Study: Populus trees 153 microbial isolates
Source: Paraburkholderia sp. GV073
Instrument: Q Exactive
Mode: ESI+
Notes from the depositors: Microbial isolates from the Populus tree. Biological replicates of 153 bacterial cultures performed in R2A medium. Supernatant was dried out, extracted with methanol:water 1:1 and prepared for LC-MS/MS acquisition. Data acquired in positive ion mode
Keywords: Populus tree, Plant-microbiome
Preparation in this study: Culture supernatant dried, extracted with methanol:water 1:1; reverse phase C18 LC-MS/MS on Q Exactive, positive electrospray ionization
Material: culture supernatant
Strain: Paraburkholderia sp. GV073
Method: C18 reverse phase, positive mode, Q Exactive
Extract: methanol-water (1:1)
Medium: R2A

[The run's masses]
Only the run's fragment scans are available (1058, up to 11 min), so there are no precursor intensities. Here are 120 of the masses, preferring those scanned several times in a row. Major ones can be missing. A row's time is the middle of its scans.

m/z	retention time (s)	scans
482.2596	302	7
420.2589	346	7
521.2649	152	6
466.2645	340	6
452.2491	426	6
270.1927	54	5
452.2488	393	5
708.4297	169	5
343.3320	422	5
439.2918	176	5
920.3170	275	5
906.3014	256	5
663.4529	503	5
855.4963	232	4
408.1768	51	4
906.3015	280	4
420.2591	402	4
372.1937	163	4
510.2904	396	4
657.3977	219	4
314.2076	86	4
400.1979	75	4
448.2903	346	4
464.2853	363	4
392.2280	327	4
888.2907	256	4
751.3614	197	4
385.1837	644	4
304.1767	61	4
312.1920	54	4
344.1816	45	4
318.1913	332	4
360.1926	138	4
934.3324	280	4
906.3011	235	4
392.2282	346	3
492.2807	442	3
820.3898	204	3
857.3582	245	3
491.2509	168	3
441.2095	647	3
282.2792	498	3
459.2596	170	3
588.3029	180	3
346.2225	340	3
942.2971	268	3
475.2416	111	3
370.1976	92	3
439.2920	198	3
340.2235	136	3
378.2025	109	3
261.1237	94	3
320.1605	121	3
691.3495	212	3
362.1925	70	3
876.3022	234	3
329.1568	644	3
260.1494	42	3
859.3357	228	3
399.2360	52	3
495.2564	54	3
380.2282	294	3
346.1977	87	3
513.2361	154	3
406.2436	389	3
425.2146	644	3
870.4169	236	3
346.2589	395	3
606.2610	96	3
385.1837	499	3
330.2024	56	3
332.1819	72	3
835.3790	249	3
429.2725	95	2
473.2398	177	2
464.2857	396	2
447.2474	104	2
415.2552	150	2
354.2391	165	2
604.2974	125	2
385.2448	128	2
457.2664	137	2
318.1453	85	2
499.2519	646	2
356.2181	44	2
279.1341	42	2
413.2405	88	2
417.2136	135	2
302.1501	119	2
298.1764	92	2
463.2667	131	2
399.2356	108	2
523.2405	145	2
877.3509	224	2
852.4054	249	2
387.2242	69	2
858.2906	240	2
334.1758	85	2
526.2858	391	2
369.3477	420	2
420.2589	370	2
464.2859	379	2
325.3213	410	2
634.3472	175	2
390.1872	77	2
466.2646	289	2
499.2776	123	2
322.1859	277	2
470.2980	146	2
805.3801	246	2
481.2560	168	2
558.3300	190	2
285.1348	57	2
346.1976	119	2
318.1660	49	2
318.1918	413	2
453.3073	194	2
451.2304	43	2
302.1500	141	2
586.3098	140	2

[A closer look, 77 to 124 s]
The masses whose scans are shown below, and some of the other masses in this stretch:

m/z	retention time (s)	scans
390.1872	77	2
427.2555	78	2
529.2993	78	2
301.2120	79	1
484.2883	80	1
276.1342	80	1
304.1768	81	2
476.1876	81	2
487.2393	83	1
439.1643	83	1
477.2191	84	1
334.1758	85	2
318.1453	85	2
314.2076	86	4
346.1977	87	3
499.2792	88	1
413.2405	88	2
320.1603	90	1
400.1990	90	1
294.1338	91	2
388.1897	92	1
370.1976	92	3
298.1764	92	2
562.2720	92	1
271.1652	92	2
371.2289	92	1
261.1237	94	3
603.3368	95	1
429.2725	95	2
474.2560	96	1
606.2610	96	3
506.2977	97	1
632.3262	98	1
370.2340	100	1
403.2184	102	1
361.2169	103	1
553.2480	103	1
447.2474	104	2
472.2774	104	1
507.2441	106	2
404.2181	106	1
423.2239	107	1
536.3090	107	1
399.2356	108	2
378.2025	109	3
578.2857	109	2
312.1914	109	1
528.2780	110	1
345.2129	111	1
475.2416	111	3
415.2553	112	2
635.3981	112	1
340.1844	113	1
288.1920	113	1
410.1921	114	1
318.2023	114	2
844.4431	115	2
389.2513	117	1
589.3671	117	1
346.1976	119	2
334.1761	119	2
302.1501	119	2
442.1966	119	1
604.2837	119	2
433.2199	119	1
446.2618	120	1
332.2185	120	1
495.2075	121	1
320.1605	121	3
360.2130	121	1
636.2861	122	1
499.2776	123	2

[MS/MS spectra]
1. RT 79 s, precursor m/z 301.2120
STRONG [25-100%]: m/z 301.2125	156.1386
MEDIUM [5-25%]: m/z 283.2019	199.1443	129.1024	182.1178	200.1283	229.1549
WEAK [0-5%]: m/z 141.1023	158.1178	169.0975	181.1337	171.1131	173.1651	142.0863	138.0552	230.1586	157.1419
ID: Ion C15H29N2O4+, likely [M+H]+ of C15H28N2O4; structure open. Confidence 0.86.
Peak assignments: 138.0552 C7H8NO2+; 141.1023 C7H13N2O+; 142.0863 C7H12NO2+; 156.1386 C9H18NO+; 158.1178 C8H16NO2+; 169.0975 C8H13N2O2+; 171.1131 C8H15N2O2+; 173.1651 C9H21N2O+; 181.1337 C10H17N2O+; 182.1178 C10H16NO2+; 199.1443 C10H19N2O2+; 200.1283 C10H18NO3+; 229.1549 C11H21N2O3+ (loss of C4H8O); 283.2019 C15H27N2O3+ (loss of H2O); 301.2125 precursor

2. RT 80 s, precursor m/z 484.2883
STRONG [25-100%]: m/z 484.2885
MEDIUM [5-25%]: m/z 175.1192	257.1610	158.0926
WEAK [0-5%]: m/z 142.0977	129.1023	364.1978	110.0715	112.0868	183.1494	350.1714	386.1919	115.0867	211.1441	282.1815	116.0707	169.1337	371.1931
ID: Ion C21H38N7O6+, likely [M+H]+ of C21H37N7O6; structure open. Confidence 0.75.
Peak assignments: 110.0715 C5H8N3+; 112.0868 C5H10N3+; 115.0867 C5H11N2O+; 116.0707 C5H10NO2+; 142.0977 C6H12N3O+; 158.0926 C6H12N3O2+; 169.1337 C9H17N2O+; 175.1192 C6H15N4O2+; 183.1494 C10H19N2O+; 211.1441 C11H19N2O2+; 257.1610 C11H21N4O3+; 282.1815 C14H24N3O3+; 350.1714 C17H24N3O5+; 364.1978 C17H26N5O4+; 371.1931 C16H27N4O6+; 484.2885 precursor

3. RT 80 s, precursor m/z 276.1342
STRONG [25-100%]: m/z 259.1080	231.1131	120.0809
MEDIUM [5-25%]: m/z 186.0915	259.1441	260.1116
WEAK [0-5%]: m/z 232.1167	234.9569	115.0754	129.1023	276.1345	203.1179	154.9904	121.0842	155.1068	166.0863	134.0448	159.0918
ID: Ion formula C14H18N3O3+; adduct and structure open. Confidence 1.00. Likely class: Carboxylic acids and derivatives.
Peak assignments: 120.0809 C8H10N+; 186.0915 C12H12NO+ (loss of C2H6N2O2); 231.1131 C13H15N2O2+ (loss of CH3NO); 259.1080 C14H15N2O3+ (loss of NH3); 276.1345 precursor

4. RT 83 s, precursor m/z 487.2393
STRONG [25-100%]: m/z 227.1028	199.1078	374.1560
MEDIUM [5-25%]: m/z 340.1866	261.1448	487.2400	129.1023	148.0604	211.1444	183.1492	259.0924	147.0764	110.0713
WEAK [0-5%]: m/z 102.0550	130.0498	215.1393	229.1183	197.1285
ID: Ion C21H35N4O9+, likely [M+H]+ of C21H34N4O9; structure open. Confidence 0.99. Likely class: Polypeptides.
Peak assignments: 102.0550 C4H8NO2+; 110.0713 C5H8N3+; 130.0498 C5H8NO3+; 147.0764 C5H11N2O3+; 148.0604 C5H10NO4+; 183.1492 C10H19N2O+; 197.1285 C10H17N2O2+; 199.1078 C9H15N2O3+; 211.1444 C11H19N2O2+; 215.1393 C10H19N2O3+; 227.1028 C10H15N2O4+; 229.1183 C10H17N2O4+; 259.0924 C10H15N2O6+; 261.1448 C11H21N2O5+; 340.1866 C16H26N3O5+; 374.1560 C15H24N3O8+; 487.2400 precursor

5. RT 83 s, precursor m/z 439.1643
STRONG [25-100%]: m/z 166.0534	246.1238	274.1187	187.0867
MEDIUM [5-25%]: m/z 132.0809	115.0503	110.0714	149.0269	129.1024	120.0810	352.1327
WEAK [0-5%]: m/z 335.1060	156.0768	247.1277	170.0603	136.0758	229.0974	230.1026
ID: Ion C19H27N4O6S+, likely [M+H]+ of C19H26N4O6S; structure open. Confidence 0.92.
Structure candidates for C19H26N4O6S [M+H]+, most likely first: CS(=O)CCC(NC(=O)C(Cc1c[nH]c2ccccc12)NC(=O)C(N)CO)C(=O)O (in silico) (0.17); other (0.83)
Peak assignments: 110.0714 C5H8N3+; 115.0503 C4H7N2O2+; 120.0810 C8H10N+; 132.0809 C9H10N+; 149.0269 C5H9O3S+; 156.0768 C6H10N3O2+; 166.0534 C5H12NO3S+; 187.0867 C11H11N2O+; 246.1238 C13H16N3O2+; 274.1187 C14H16N3O3+; 335.1060 C16H19N2O4S+; 352.1327 C16H22N3O4S+ (loss of C3H5NO2)

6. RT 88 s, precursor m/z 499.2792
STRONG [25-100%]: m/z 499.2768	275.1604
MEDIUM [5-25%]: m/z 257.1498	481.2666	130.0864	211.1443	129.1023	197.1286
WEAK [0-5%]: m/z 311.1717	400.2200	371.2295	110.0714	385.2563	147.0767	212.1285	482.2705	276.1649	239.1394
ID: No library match. No formula scored well. By mass alone: 147.0767 C5H11N2O3+, 130.0864 C6H12NO2+, 110.0714 C5H8N3+.

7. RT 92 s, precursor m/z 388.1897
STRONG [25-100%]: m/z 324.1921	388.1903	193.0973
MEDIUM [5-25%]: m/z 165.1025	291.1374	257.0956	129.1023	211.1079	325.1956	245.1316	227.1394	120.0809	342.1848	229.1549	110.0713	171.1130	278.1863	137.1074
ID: Ion C17H30N3O5S+, likely [M+H]+ of C17H29N3O5S; structure open. Confidence 0.96. Likely class: Carboxylic acids and derivatives.
Peak assignments: 110.0713 C5H8N3+; 120.0809 C8H10N+; 137.1074 C8H13N2+; 165.1025 C9H13N2O+; 171.1130 C8H15N2O2+; 193.0973 C10H13N2O2+; 211.1079 C10H15N2O3+; 227.1394 C11H19N2O3+; 229.1549 C11H21N2O3+; 245.1316 C11H21N2O2S+; 257.0956 C11H17N2O3S+; 278.1863 C15H24N3O2+; 291.1374 C12H23N2O4S+ (loss of C5H7NO); 324.1921 C16H26N3O4+ (loss of CH4OS); 342.1848 C16H28N3O3S+ (loss of CH2O2); 388.1903 precursor

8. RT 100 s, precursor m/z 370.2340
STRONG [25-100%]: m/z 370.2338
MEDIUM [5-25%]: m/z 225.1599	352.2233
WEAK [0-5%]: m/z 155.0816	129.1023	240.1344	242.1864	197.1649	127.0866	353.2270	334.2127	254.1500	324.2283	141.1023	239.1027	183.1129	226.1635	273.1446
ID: Ion formula C18H32N3O5+; adduct and structure open. Confidence 0.99. Likely class: Carboxylic acids and derivatives.
Peak assignments: 127.0866 C6H11N2O+; 141.1023 C7H13N2O+; 155.0816 C7H11N2O2+; 183.1129 C9H15N2O2+; 197.1649 C11H21N2O+; 225.1599 C12H21N2O2+; 239.1027 C11H15N2O4+; 240.1344 C11H18N3O3+; 242.1864 C12H24N3O2+; 254.1500 C12H20N3O3+; 273.1446 C12H21N2O5+ (loss of C6H11N); 324.2283 C17H30N3O3+ (loss of CH2O2); 334.2127 C18H28N3O3+ (loss of 2 H2O); 352.2233 C18H30N3O4+ (loss of H2O); 370.2338 precursor

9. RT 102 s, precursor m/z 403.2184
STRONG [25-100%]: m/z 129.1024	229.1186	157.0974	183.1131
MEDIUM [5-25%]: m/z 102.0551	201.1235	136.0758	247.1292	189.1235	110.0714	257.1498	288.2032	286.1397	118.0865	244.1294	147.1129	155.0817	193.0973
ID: Ion C17H31N4O7+, likely [M+H]+ of C17H30N4O7; structure open. Confidence 0.97.
Peak assignments: 102.0551 C4H8NO2+; 110.0714 C5H8N3+; 118.0865 C5H12NO2+; 136.0758 C8H10NO+; 147.1129 C6H15N2O2+; 155.0817 C7H11N2O2+; 157.0974 C7H13N2O2+; 183.1131 C9H15N2O2+; 189.1235 C8H17N2O3+; 193.0973 C10H13N2O2+; 201.1235 C9H17N2O3+; 229.1186 C10H17N2O4+; 244.1294 C10H18N3O4+; 247.1292 C10H19N2O5+; 257.1498 C12H21N2O4+; 286.1397 C12H20N3O5+

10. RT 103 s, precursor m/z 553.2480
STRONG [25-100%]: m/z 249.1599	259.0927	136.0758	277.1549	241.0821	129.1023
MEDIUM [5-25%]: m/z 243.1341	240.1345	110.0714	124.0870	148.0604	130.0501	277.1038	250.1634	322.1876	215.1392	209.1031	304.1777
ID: Ion C25H37N4O10+, likely [M+H]+ of C25H36N4O10; structure open. Confidence 0.98. Likely class: Polypeptides.
Peak assignments: 110.0714 C5H8N3+; 124.0870 C6H10N3+; 130.0501 C5H8NO3+; 136.0758 C8H10NO+; 148.0604 C5H10NO4+; 215.1392 C10H19N2O3+; 240.1345 C11H18N3O3+; 241.0821 C10H13N2O5+; 243.1341 C11H19N2O4+; 249.1599 C14H21N2O2+; 259.0927 C10H15N2O6+; 277.1038 C10H17N2O7+; 277.1549 C15H21N2O3+; 322.1876 C14H28NO7+

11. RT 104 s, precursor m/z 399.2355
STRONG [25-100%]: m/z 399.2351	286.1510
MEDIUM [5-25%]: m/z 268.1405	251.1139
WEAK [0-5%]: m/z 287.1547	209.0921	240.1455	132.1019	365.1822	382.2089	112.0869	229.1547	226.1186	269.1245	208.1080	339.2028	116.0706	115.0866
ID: Ion C17H31N6O5+, likely [M+H]+ of C17H30N6O5; structure open. Confidence 0.97.
Peak assignments: 209.0921 C10H13N2O3+; 251.1139 C11H15N4O3+; 268.1405 C11H18N5O3+; 286.1510 C11H20N5O4+; 399.2351 precursor

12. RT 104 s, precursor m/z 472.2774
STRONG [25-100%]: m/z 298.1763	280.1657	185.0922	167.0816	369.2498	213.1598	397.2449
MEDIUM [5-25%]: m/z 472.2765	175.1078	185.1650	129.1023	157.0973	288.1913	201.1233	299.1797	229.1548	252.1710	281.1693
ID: Ion C21H38N5O7+, likely [M+H]+ of C21H37N5O7; structure open. Confidence 0.97.
Peak assignments: 157.0973 C7H13N2O2+; 167.0816 C8H11N2O2+; 175.1078 C7H15N2O3+; 185.0922 C8H13N2O3+; 185.1650 C10H21N2O+; 201.1233 C9H17N2O3+; 213.1598 C11H21N2O2+; 229.1548 C11H21N2O3+; 252.1710 C13H22N3O2+; 280.1657 C14H22N3O3+; 288.1913 C13H26N3O4+; 298.1763 C14H24N3O4+; 369.2498 C18H33N4O4+; 397.2449 C19H33N4O5+ (loss of C2H5NO2); 472.2765 precursor

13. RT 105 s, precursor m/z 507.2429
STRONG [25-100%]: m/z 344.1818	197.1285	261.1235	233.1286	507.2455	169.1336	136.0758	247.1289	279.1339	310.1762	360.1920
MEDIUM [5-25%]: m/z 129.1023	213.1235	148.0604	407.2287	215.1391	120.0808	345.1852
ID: Ion C24H35N4O8+, likely [M+H]+ of C24H34N4O8; structure open. Confidence 1.00. Likely class: Polypeptides.
Structure candidates for C24H34N4O8 [M+H]+, most likely first: CC(C)C(NC(=O)C1CCCN1C(=O)C(N)Cc1ccc(O)cc1)C(=O)NC(CCC(=O)O)C(=O)O (in silico) (0.16); other (0.84)
Peak assignments: 120.0808 C8H10N+; 136.0758 C8H10NO+; 148.0604 C5H10NO4+; 169.1336 C9H17N2O+; 197.1285 C10H17N2O2+; 213.1235 C10H17N2O3+; 215.1391 C10H19N2O3+; 233.1286 C13H17N2O2+; 247.1289 C10H19N2O5+; 261.1235 C14H17N2O3+; 279.1339 C14H19N2O4+; 310.1762 C15H24N3O4+; 344.1818 C15H26N3O6+; 360.1920 C19H26N3O4+; 407.2287 C20H31N4O5+; 507.2455 precursor

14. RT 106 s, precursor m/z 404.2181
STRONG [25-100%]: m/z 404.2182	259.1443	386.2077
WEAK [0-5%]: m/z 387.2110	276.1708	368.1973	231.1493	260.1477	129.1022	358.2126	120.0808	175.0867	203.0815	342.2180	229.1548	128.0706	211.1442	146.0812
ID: Ion C21H30N3O5+, likely [M+H]+ of C21H29N3O5; structure open. Confidence 0.83.
Peak assignments: 120.0808 C8H10N+; 175.0867 C10H11N2O+; 231.1493 C14H19N2O+; 259.1443 C15H19N2O2+; 276.1708 C15H22N3O2+; 358.2126 C20H28N3O3+ (loss of CH2O2); 368.1973 C21H26N3O3+ (loss of 2 H2O); 386.2077 C21H28N3O4+ (loss of H2O); 404.2182 precursor

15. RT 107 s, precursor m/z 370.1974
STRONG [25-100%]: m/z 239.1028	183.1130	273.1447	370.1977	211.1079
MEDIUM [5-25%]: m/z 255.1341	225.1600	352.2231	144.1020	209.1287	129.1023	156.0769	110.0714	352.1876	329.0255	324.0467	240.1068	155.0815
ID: Ion C17H28N3O6+, likely [M+H]+ of C17H27N3O6; structure open. Confidence 0.84.
Peak assignments: 110.0714 C5H8N3+; 144.1020 C7H14NO2+; 155.0815 C7H11N2O2+; 156.0769 C6H10N3O2+; 183.1130 C9H15N2O2+; 209.1287 C11H17N2O2+; 211.1079 C10H15N2O3+; 225.1600 C12H21N2O2+; 239.1028 C11H15N2O4+; 255.1341 C12H19N2O4+; 273.1447 C12H21N2O5+ (loss of C5H7NO); 352.1876 C17H26N3O5+ (loss of H2O); 370.1977 precursor

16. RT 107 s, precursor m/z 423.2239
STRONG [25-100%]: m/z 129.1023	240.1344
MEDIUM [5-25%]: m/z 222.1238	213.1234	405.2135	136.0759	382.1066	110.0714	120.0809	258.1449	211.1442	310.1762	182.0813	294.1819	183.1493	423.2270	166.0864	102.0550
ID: Ion C20H31N4O6+, likely [M+H]+ of C20H30N4O6; structure open. Confidence 0.94.
Structure candidates for C20H30N4O6 [M+H]+, most likely first: Glu-Lys-Phe, NCCCCC(NC(=O)C(N)CCC(=O)O)C(=O)NC(Cc1ccccc1)C(=O)O (0.22); other (0.78)
Peak assignments: 102.0550 C4H8NO2+; 110.0714 C5H8N3+; 120.0809 C8H10N+; 136.0759 C8H10NO+; 166.0864 C9H12NO2+; 182.0813 C9H12NO3+; 183.1493 C10H19N2O+; 211.1442 C11H19N2O2+; 213.1234 C10H17N2O3+; 222.1238 C11H16N3O2+; 240.1344 C11H18N3O3+; 258.1449 C11H20N3O4+; 294.1819 C15H24N3O3+; 310.1762 C15H24N3O4+; 405.2135 C20H29N4O5+ (loss of H2O); 423.2270 precursor

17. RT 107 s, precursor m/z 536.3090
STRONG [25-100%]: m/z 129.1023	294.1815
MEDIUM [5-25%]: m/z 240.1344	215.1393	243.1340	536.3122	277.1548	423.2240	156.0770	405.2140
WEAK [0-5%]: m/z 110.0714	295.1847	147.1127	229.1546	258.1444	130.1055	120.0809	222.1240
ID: Ion C26H42N5O7+, likely [M+H]+ of C26H41N5O7; structure open. Confidence 0.99.
Peak assignments: 110.0714 C5H8N3+; 147.1127 C6H15N2O2+; 156.0770 C6H10N3O2+; 215.1393 C10H19N2O3+; 240.1344 C11H18N3O3+; 243.1340 C11H19N2O4+; 277.1548 C15H21N2O3+; 294.1815 C15H24N3O3+; 405.2140 C20H29N4O5+; 423.2240 C20H31N4O6+; 536.3122 precursor

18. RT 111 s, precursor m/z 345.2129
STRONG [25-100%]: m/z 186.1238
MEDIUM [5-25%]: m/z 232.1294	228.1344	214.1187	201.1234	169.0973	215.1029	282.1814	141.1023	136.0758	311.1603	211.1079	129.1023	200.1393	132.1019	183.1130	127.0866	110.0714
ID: Ion C15H29N4O5+, likely [M+H]+ of C15H28N4O5; structure open. Confidence 0.99.
Peak assignments: 110.0714 C5H8N3+; 127.0866 C6H11N2O+; 132.1019 C6H14NO2+; 136.0758 C8H10NO+; 141.1023 C7H13N2O+; 169.0973 C8H13N2O2+; 183.1130 C9H15N2O2+; 186.1238 C8H16N3O2+; 200.1393 C9H18N3O2+; 201.1234 C9H17N2O3+; 211.1079 C10H15N2O3+; 214.1187 C9H16N3O3+; 215.1029 C9H15N2O4+; 228.1344 C10H18N3O3+; 232.1294 C9H18N3O4+; 282.1814 C14H24N3O3+ (loss of CH5NO2)

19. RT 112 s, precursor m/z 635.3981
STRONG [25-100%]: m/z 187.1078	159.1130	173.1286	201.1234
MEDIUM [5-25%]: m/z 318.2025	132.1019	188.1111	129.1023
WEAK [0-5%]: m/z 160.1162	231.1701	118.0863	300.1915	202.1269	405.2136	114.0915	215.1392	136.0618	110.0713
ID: Ion formula C28H55N6O10+; adduct and structure open. Confidence 0.98.
Peak assignments: 132.1019 C6H14NO2+; 159.1130 C7H15N2O2+; 173.1286 C8H17N2O2+; 187.1078 C8H15N2O3+; 201.1234 C9H17N2O3+; 318.2025 C14H28N3O5+

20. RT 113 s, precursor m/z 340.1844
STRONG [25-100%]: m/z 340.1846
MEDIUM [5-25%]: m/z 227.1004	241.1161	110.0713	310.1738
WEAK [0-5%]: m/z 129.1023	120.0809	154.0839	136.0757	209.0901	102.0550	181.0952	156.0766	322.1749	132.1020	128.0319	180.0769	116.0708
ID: Ion C14H27N3NaO5+, likely [M+Na]+ of C14H27N3O5; structure open. Confidence 0.98.
Peak assignments: 102.0550 C4H8NO2+; 110.0713 C5H8N3+; 116.0708 C5H10NO2+; 120.0809 C8H10N+; 128.0319 C3H7NNaO3+; 132.1020 C6H14NO2+; 136.0757 C8H10NO+; 154.0839 C6H13NNaO2+; 156.0766 C6H10N3O2+; 180.0769 C8H10N3O2+; 181.0952 C7H14N2NaO2+; 209.0901 C8H14N2NaO3+; 227.1004 C8H16N2NaO4+; 241.1161 C9H18N2NaO4+ (loss of C5H9NO); 310.1738 C13H25N3NaO4+ (loss of CH2O); 322.1749 C14H25N3NaO4+ (loss of H2O); 340.1846 precursor

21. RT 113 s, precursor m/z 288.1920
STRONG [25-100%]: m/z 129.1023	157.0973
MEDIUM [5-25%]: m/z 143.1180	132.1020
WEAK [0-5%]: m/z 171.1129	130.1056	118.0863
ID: Ion C13H26N3O4+, likely [M+H]+ of C13H25N3O4; structure open. Confidence 0.96. Likely class: Carboxylic acids and derivatives.
Structure candidates for C13H25N3O4 [M+H]+, most likely first: Gly-Val-Leu, CC(C)CC(NC(=O)C(NC(=O)CN)C(C)C)C(=O)O (0.32); Gly-Val-Ile, CCC(C)C(NC(=O)C(NC(=O)CN)C(C)C)C(=O)O (0.07); other (0.61)
Peak assignments: 132.1020 C6H14NO2+; 143.1180 C7H15N2O+; 157.0973 C7H13N2O2+; 171.1129 C8H15N2O2+

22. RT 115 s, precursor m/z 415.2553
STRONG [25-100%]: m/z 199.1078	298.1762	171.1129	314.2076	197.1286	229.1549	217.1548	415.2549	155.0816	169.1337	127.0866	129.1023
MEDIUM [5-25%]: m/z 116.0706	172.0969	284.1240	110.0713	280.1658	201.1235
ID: Ion C19H35N4O6+, likely [M+H]+ of C19H34N4O6; structure open. Confidence 0.97. Likely class: Polypeptides.
Peak assignments: 110.0713 C5H8N3+; 116.0706 C5H10NO2+; 127.0866 C6H11N2O+; 155.0816 C7H11N2O2+; 169.1337 C9H17N2O+; 171.1129 C8H15N2O2+; 172.0969 C8H14NO3+; 197.1286 C10H17N2O2+; 199.1078 C9H15N2O3+; 201.1235 C9H17N2O3+; 217.1548 C10H21N2O3+; 229.1549 C11H21N2O3+; 280.1658 C14H22N3O3+; 284.1240 C12H18N3O5+; 298.1762 C14H24N3O4+; 314.2076 C15H28N3O4+; 415.2549 precursor

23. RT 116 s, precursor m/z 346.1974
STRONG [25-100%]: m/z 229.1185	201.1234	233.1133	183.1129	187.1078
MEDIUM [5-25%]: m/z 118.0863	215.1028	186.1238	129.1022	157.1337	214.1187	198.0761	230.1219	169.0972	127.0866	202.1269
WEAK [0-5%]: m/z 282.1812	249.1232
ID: Ion C15H28N3O6+, likely [M+H]+ of C15H27N3O6; structure open. Confidence 1.00.
Peak assignments: 118.0863 C5H12NO2+; 127.0866 C6H11N2O+; 157.1337 C8H17N2O+; 169.0972 C8H13N2O2+; 183.1129 C9H15N2O2+; 186.1238 C8H16N3O2+; 187.1078 C8H15N2O3+; 198.0761 C9H12NO4+; 201.1234 C9H17N2O3+; 214.1187 C9H16N3O3+; 215.1028 C9H15N2O4+; 229.1185 C10H17N2O4+; 233.1133 C9H17N2O5+; 249.1232 C13H17N2O3+; 282.1812 C14H24N3O3+ (loss of CH2O2 + H2O)

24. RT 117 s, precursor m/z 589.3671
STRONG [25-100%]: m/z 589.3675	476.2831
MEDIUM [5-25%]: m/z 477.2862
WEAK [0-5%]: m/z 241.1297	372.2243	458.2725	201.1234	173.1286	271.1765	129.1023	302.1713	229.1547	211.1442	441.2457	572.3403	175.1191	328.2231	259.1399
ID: Ion C25H49N8O8+, likely [M+H]+ of C25H48N8O8; structure open. Confidence 0.97.
Peak assignments: 173.1286 C8H17N2O2+; 201.1234 C9H17N2O3+; 229.1547 C11H21N2O3+; 241.1297 C10H17N4O3+; 271.1765 C12H23N4O3+; 302.1713 C13H24N3O5+; 372.2243 C16H30N5O5+; 458.2725 C19H36N7O6+; 476.2831 C19H38N7O7+; 589.3675 precursor

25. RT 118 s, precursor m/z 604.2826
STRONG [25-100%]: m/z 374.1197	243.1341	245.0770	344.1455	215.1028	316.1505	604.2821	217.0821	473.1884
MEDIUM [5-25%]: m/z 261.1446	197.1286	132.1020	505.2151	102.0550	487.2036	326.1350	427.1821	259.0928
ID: Ion C25H42N5O12+, likely [M+H]+ of C25H41N5O12; structure open. Confidence 1.00. Likely class: Carboxylic acids and derivatives.
Peak assignments: 102.0550 C4H8NO2+; 132.1020 C6H14NO2+; 197.1286 C10H17N2O2+; 215.1028 C9H15N2O4+; 217.0821 C8H13N2O5+; 243.1341 C11H19N2O4+; 245.0770 C9H13N2O6+; 259.0928 C10H15N2O6+; 261.1446 C11H21N2O5+; 316.1505 C13H22N3O6+; 326.1350 C14H20N3O6+; 344.1455 C14H22N3O7+; 374.1197 C14H20N3O9+; 473.1884 C19H29N4O10+; 487.2036 C20H31N4O10+; 505.2151 C20H33N4O11+ (loss of C5H9NO); 604.2821 precursor

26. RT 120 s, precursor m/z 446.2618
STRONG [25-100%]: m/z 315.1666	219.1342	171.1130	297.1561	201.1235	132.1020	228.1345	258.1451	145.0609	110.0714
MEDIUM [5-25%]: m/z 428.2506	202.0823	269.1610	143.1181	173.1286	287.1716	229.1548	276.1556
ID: Ion C19H36N5O7+, likely [M+H]+ of C19H35N5O7; structure open. Confidence 0.97. Likely class: Polypeptides.
Peak assignments: 110.0714 C5H8N3+; 132.1020 C6H14NO2+; 143.1181 C7H15N2O+; 145.0609 C5H9N2O3+; 171.1130 C8H15N2O2+; 173.1286 C8H17N2O2+; 201.1235 C9H17N2O3+; 202.0823 C7H12N3O4+; 219.1342 C9H19N2O4+; 228.1345 C10H18N3O3+; 229.1548 C11H21N2O3+; 258.1451 C11H20N3O4+; 269.1610 C12H21N4O3+; 276.1556 C11H22N3O5+; 287.1716 C12H23N4O4+; 297.1561 C13H21N4O4+; 315.1666 C13H23N4O5+; 428.2506 C19H34N5O6+ (loss of H2O)

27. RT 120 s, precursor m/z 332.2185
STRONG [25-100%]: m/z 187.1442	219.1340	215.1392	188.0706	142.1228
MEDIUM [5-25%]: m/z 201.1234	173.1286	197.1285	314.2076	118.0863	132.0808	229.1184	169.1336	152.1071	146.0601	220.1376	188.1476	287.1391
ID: Ion C15H30N3O5+, likely [M+H]+ of C15H29N3O5; structure open. Confidence 0.99. Likely class: Polypeptides.
Structure candidates for C15H29N3O5 [M+H]+, most likely first: Leu-Thr-Val, CC(C)CC(N)C(=O)NC(C(=O)NC(C(=O)O)C(C)C)C(C)O (0.18); Ile-Thr-Val, CCC(C)C(N)C(=O)NC(C(=O)NC(C(=O)O)C(C)C)C(C)O (0.09); other (0.73)
Peak assignments: 118.0863 C5H12NO2+; 132.0808 C9H10N+; 142.1228 C8H16NO+; 146.0601 C9H8NO+; 152.1071 C9H14NO+; 169.1336 C9H17N2O+; 173.1286 C8H17N2O2+; 187.1442 C9H19N2O2+; 197.1285 C10H17N2O2+; 201.1234 C9H17N2O3+; 215.1392 C10H19N2O3+; 219.1340 C9H19N2O4+; 229.1184 C10H17N2O4+; 314.2076 C15H28N3O4+ (loss of H2O)

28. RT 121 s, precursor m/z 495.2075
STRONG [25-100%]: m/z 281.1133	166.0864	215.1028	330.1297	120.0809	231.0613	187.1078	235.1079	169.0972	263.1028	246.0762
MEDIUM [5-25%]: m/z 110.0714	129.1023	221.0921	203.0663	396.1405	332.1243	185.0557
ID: Ion C22H31N4O9+, likely [M+H]+ of C22H30N4O9; structure open. Confidence 1.00. Likely class: Polypeptides.
Structure candidates for C22H30N4O9 [M+H]+, most likely first: CC(C)C(N)C(=O)NC(CC(=O)O)C(=O)NC(CC(=O)O)C(=O)NC(Cc1ccccc1)C(=O)O (in silico) (0.16); other (0.84)
Peak assignments: 110.0714 C5H8N3+; 120.0809 C8H10N+; 166.0864 C9H12NO2+; 169.0972 C8H13N2O2+; 185.0557 C7H9N2O4+; 187.1078 C8H15N2O3+; 203.0663 C7H11N2O5+; 215.1028 C9H15N2O4+; 221.0921 C11H13N2O3+; 231.0613 C8H11N2O6+; 235.1079 C12H15N2O3+; 246.0762 C13H12NO4+; 263.1028 C13H15N2O4+; 281.1133 C13H17N2O5+; 330.1297 C13H20N3O7+; 332.1243 C16H18N3O5+; 396.1405 C17H22N3O8+ (loss of C5H9NO)

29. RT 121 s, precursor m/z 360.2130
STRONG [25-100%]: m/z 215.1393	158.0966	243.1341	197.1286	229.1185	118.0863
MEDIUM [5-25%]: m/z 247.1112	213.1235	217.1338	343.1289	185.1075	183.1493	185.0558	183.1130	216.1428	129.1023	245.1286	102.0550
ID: Ion C16H30N3O6+, likely [M+H]+ of C16H29N3O6; structure open. Confidence 1.00.
Peak assignments: 102.0550 C4H8NO2+; 118.0863 C5H12NO2+; 158.0966 C11H12N+; 183.1130 C9H15N2O2+; 183.1493 C10H19N2O+; 185.0558 C7H9N2O4+; 185.1075 C12H13N2+; 197.1286 C10H17N2O2+; 213.1235 C10H17N2O3+; 215.1393 C10H19N2O3+; 217.1338 C13H17N2O+; 229.1185 C10H17N2O4+; 243.1341 C11H19N2O4+; 245.1286 C14H17N2O2+

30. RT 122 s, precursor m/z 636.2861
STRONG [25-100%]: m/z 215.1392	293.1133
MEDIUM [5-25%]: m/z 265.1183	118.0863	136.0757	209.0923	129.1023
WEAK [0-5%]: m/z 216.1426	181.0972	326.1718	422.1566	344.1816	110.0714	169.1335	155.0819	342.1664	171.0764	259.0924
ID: Ion C29H42N5O11+, likely [M+H]+ of C29H41N5O11; structure open. Confidence 0.99. Likely class: Polypeptides.
Structure candidates for C29H41N5O11 [M+H]+, most likely first: CC(C)C(NC(=O)C1CCCN1C(=O)C(CCC(=O)O)NC(=O)C(CCC(=O)O)NC(=O)C(N)Cc1ccc(O)cc1)C(=O)O (in silico) (0.16); other (0.84)
Peak assignments: 118.0863 C5H12NO2+; 136.0757 C8H10NO+; 209.0923 C10H13N2O3+; 215.1392 C10H19N2O3+; 265.1183 C13H17N2O4+; 293.1133 C14H17N2O5+

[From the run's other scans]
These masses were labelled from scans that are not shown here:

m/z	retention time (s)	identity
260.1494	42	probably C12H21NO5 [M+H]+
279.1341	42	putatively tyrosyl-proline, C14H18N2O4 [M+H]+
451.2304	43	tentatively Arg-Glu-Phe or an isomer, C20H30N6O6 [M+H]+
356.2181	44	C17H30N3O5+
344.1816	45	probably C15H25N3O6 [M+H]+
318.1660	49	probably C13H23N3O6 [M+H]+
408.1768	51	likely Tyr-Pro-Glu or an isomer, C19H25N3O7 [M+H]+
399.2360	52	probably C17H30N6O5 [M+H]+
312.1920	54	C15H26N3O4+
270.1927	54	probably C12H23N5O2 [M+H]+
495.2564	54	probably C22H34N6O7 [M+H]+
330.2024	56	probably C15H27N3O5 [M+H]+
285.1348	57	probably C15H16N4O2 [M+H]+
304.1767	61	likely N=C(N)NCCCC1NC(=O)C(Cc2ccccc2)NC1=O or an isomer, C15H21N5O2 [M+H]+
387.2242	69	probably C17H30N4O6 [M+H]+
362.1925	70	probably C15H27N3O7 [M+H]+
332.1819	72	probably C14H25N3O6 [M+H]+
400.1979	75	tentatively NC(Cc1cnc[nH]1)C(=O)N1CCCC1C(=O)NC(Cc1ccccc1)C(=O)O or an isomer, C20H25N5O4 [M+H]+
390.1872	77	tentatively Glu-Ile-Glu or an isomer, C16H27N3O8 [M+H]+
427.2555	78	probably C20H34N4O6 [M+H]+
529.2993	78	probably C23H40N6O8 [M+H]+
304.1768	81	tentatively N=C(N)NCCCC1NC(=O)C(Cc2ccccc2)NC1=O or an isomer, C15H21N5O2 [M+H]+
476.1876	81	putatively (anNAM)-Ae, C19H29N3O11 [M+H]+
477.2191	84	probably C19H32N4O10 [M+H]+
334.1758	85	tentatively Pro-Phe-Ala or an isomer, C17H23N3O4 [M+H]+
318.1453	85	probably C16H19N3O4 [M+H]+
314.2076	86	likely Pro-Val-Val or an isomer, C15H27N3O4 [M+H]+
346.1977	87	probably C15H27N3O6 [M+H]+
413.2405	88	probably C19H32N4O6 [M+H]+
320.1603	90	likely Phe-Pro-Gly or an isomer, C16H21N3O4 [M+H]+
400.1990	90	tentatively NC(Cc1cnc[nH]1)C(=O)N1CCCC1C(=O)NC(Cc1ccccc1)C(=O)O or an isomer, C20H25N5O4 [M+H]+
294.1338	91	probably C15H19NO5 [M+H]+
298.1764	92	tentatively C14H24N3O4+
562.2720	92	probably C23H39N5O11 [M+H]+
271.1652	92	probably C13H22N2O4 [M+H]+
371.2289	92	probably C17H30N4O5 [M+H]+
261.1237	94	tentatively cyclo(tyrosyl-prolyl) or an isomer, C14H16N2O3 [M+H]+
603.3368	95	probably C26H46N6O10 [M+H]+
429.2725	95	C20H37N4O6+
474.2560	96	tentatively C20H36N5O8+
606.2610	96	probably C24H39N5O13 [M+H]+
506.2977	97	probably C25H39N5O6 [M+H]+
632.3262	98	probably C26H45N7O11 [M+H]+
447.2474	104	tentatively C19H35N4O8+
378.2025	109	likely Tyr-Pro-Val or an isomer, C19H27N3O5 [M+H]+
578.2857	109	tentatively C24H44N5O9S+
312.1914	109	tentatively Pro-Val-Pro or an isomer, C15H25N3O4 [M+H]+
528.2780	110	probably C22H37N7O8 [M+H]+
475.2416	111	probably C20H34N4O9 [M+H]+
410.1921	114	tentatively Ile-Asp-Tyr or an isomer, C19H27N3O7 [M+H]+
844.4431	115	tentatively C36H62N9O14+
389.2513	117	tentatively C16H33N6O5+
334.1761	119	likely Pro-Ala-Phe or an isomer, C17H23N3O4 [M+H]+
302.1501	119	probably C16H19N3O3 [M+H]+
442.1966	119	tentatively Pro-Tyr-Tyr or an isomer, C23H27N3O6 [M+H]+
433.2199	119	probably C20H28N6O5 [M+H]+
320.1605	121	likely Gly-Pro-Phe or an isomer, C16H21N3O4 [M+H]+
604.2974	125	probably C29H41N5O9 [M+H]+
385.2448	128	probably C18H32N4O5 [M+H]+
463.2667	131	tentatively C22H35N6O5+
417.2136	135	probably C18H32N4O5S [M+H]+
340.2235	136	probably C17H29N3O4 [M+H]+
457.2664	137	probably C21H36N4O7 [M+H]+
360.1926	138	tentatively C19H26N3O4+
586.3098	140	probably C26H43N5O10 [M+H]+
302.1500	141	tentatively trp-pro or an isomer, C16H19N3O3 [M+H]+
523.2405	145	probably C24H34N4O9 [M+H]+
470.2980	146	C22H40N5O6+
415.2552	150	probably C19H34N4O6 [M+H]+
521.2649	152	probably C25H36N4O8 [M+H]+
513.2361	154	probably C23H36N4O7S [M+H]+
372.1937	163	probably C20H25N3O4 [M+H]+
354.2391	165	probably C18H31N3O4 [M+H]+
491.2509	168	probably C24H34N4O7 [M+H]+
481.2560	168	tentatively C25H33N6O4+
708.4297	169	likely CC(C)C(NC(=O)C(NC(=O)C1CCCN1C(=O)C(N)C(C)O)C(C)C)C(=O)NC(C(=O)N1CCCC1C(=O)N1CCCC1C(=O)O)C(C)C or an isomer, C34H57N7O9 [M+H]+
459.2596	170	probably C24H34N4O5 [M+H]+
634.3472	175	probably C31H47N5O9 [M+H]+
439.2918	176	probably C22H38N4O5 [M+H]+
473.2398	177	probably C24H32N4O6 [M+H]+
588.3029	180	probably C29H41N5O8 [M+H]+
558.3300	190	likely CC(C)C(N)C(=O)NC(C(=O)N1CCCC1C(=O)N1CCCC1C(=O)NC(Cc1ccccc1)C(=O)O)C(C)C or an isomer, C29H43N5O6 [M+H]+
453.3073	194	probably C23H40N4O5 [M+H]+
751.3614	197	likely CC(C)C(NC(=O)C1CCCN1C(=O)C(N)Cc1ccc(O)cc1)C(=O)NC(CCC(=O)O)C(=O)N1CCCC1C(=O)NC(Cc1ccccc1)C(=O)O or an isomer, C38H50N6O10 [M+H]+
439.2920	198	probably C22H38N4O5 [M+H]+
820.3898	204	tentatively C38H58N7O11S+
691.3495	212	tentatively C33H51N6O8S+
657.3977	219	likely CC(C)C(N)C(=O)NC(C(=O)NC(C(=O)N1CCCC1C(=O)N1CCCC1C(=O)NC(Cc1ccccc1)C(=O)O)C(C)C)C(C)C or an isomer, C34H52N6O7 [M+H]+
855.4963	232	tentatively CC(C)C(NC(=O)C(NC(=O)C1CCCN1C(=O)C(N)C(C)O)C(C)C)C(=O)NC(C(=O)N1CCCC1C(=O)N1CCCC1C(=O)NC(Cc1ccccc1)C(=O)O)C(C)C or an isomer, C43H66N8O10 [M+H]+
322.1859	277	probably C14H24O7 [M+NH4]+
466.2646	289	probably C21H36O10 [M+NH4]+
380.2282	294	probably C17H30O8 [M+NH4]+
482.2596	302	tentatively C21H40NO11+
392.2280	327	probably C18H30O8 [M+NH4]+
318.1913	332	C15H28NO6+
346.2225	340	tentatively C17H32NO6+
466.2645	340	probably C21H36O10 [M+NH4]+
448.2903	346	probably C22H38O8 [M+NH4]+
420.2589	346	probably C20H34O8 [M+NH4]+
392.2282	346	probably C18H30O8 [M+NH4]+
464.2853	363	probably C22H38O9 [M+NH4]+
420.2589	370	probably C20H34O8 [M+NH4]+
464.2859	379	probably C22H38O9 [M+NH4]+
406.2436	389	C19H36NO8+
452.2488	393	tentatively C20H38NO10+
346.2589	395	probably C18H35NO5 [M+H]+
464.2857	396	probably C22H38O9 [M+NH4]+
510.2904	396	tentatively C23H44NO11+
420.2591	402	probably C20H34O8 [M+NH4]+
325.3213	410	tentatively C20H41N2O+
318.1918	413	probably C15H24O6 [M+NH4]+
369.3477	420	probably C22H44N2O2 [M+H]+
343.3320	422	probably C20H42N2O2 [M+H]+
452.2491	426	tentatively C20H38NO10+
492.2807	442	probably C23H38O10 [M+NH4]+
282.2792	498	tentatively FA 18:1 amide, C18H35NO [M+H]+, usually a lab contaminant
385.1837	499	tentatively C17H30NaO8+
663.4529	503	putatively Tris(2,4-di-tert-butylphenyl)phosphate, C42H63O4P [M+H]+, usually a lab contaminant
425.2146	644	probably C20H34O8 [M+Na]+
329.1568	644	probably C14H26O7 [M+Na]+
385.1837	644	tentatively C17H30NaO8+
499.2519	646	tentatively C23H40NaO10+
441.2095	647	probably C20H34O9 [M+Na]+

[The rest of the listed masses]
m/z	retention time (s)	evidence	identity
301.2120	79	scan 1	probably C15H28N2O4 [M+H]+
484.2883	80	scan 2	probably C21H37N7O6 [M+H]+
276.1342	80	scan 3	C14H18N3O3+
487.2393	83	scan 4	probably C21H34N4O9 [M+H]+
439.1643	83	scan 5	probably C19H26N4O6S [M+H]+
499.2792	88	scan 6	unknown
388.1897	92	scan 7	probably C17H29N3O5S [M+H]+
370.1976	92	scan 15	probably C17H27N3O6 [M+H]+
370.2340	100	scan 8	C18H32N3O5+
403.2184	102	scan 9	probably C17H30N4O7 [M+H]+
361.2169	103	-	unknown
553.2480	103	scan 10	probably C25H36N4O10 [M+H]+
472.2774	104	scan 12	probably C21H37N5O7 [M+H]+
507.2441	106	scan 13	probably C24H34N4O8 [M+H]+
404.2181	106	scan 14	probably C21H29N3O5 [M+H]+
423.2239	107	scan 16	probably C20H30N4O6 [M+H]+
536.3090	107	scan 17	probably C26H41N5O7 [M+H]+
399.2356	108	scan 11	probably C17H30N6O5 [M+H]+
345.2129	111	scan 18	probably C15H28N4O5 [M+H]+
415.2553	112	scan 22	probably C19H34N4O6 [M+H]+
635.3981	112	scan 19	C28H55N6O10+
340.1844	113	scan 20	probably C14H27N3O5 [M+Na]+
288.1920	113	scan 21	probably C13H25N3O4 [M+H]+
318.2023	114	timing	probably [M+H]+ of the molecule that gives 340.1844 (C14H27N3O5)
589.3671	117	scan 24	probably C25H48N8O8 [M+H]+
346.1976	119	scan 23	probably C15H27N3O6 [M+H]+
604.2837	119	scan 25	probably C25H41N5O12 [M+H]+
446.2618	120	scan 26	probably C19H35N5O7 [M+H]+
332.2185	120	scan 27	probably C15H29N3O5 [M+H]+
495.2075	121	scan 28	probably C22H30N4O9 [M+H]+
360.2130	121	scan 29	probably C16H29N3O6 [M+H]+
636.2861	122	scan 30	probably C29H41N5O11 [M+H]+
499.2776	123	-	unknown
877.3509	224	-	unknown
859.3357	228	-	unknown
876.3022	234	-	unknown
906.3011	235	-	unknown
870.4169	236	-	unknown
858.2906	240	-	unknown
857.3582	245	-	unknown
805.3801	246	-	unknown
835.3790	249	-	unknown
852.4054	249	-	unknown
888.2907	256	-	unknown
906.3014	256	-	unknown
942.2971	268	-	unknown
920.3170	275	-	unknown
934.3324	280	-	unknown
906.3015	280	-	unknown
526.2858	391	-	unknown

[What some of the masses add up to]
- At 113 s, 2 masses probably come from one molecule, C14H27N3O5: 340.1844 [M+Na]+ and 318.2023 [M+H]+.